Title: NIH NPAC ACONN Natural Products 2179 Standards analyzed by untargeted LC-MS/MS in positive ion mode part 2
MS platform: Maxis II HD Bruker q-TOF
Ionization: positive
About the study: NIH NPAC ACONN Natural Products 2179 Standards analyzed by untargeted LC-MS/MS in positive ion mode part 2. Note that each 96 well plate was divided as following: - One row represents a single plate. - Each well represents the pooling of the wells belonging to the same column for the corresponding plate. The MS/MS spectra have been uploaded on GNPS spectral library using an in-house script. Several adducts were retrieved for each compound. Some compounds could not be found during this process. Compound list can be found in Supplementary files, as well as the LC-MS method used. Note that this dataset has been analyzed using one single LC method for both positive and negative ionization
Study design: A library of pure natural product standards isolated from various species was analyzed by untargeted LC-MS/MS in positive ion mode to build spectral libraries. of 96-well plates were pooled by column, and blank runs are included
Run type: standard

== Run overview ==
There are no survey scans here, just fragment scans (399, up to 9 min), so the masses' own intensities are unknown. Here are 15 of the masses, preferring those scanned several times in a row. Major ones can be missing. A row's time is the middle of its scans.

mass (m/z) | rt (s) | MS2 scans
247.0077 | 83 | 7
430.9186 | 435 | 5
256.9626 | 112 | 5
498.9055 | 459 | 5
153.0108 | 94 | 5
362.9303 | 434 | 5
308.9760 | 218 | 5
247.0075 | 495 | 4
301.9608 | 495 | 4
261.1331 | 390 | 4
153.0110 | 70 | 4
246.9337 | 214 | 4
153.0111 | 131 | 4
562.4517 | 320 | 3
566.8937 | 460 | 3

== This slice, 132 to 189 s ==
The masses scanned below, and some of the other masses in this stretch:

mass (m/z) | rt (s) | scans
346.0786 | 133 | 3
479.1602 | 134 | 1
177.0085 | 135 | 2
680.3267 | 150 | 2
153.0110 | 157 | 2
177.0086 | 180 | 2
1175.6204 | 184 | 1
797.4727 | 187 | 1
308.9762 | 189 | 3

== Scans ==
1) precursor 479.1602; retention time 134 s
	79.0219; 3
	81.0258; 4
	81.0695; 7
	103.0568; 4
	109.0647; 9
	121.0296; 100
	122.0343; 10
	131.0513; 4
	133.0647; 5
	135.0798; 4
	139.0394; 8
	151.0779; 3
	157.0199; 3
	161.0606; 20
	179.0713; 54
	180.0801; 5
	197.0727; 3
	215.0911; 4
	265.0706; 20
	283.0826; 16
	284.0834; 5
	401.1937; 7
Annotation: Composition C23H27O11+; not identified further.

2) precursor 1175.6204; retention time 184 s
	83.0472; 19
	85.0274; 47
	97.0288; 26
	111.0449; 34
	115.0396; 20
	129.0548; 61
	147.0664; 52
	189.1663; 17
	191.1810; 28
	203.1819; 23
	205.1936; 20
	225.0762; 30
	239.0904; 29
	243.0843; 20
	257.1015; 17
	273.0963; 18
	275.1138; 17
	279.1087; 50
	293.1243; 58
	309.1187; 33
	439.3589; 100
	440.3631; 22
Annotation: Composition C58H95O24+; not identified further. Class: Prenol lipids.

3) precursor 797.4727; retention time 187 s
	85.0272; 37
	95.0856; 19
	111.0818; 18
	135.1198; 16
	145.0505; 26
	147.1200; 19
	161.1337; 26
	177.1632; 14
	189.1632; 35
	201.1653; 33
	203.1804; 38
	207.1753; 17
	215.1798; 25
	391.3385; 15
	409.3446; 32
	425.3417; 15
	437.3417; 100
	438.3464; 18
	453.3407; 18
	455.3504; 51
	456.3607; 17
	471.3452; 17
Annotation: C42H69O14+; most likely C42H68O14 as [M+H]+. No structure assigned. Class: Prenol lipids.

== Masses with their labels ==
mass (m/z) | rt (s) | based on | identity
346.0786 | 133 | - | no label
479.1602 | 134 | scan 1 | C23H27O11+
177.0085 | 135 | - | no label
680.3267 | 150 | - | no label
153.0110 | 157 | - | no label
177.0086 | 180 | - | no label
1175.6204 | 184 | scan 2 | C58H95O24+
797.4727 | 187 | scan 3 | probably C42H68O14 [M+H]+
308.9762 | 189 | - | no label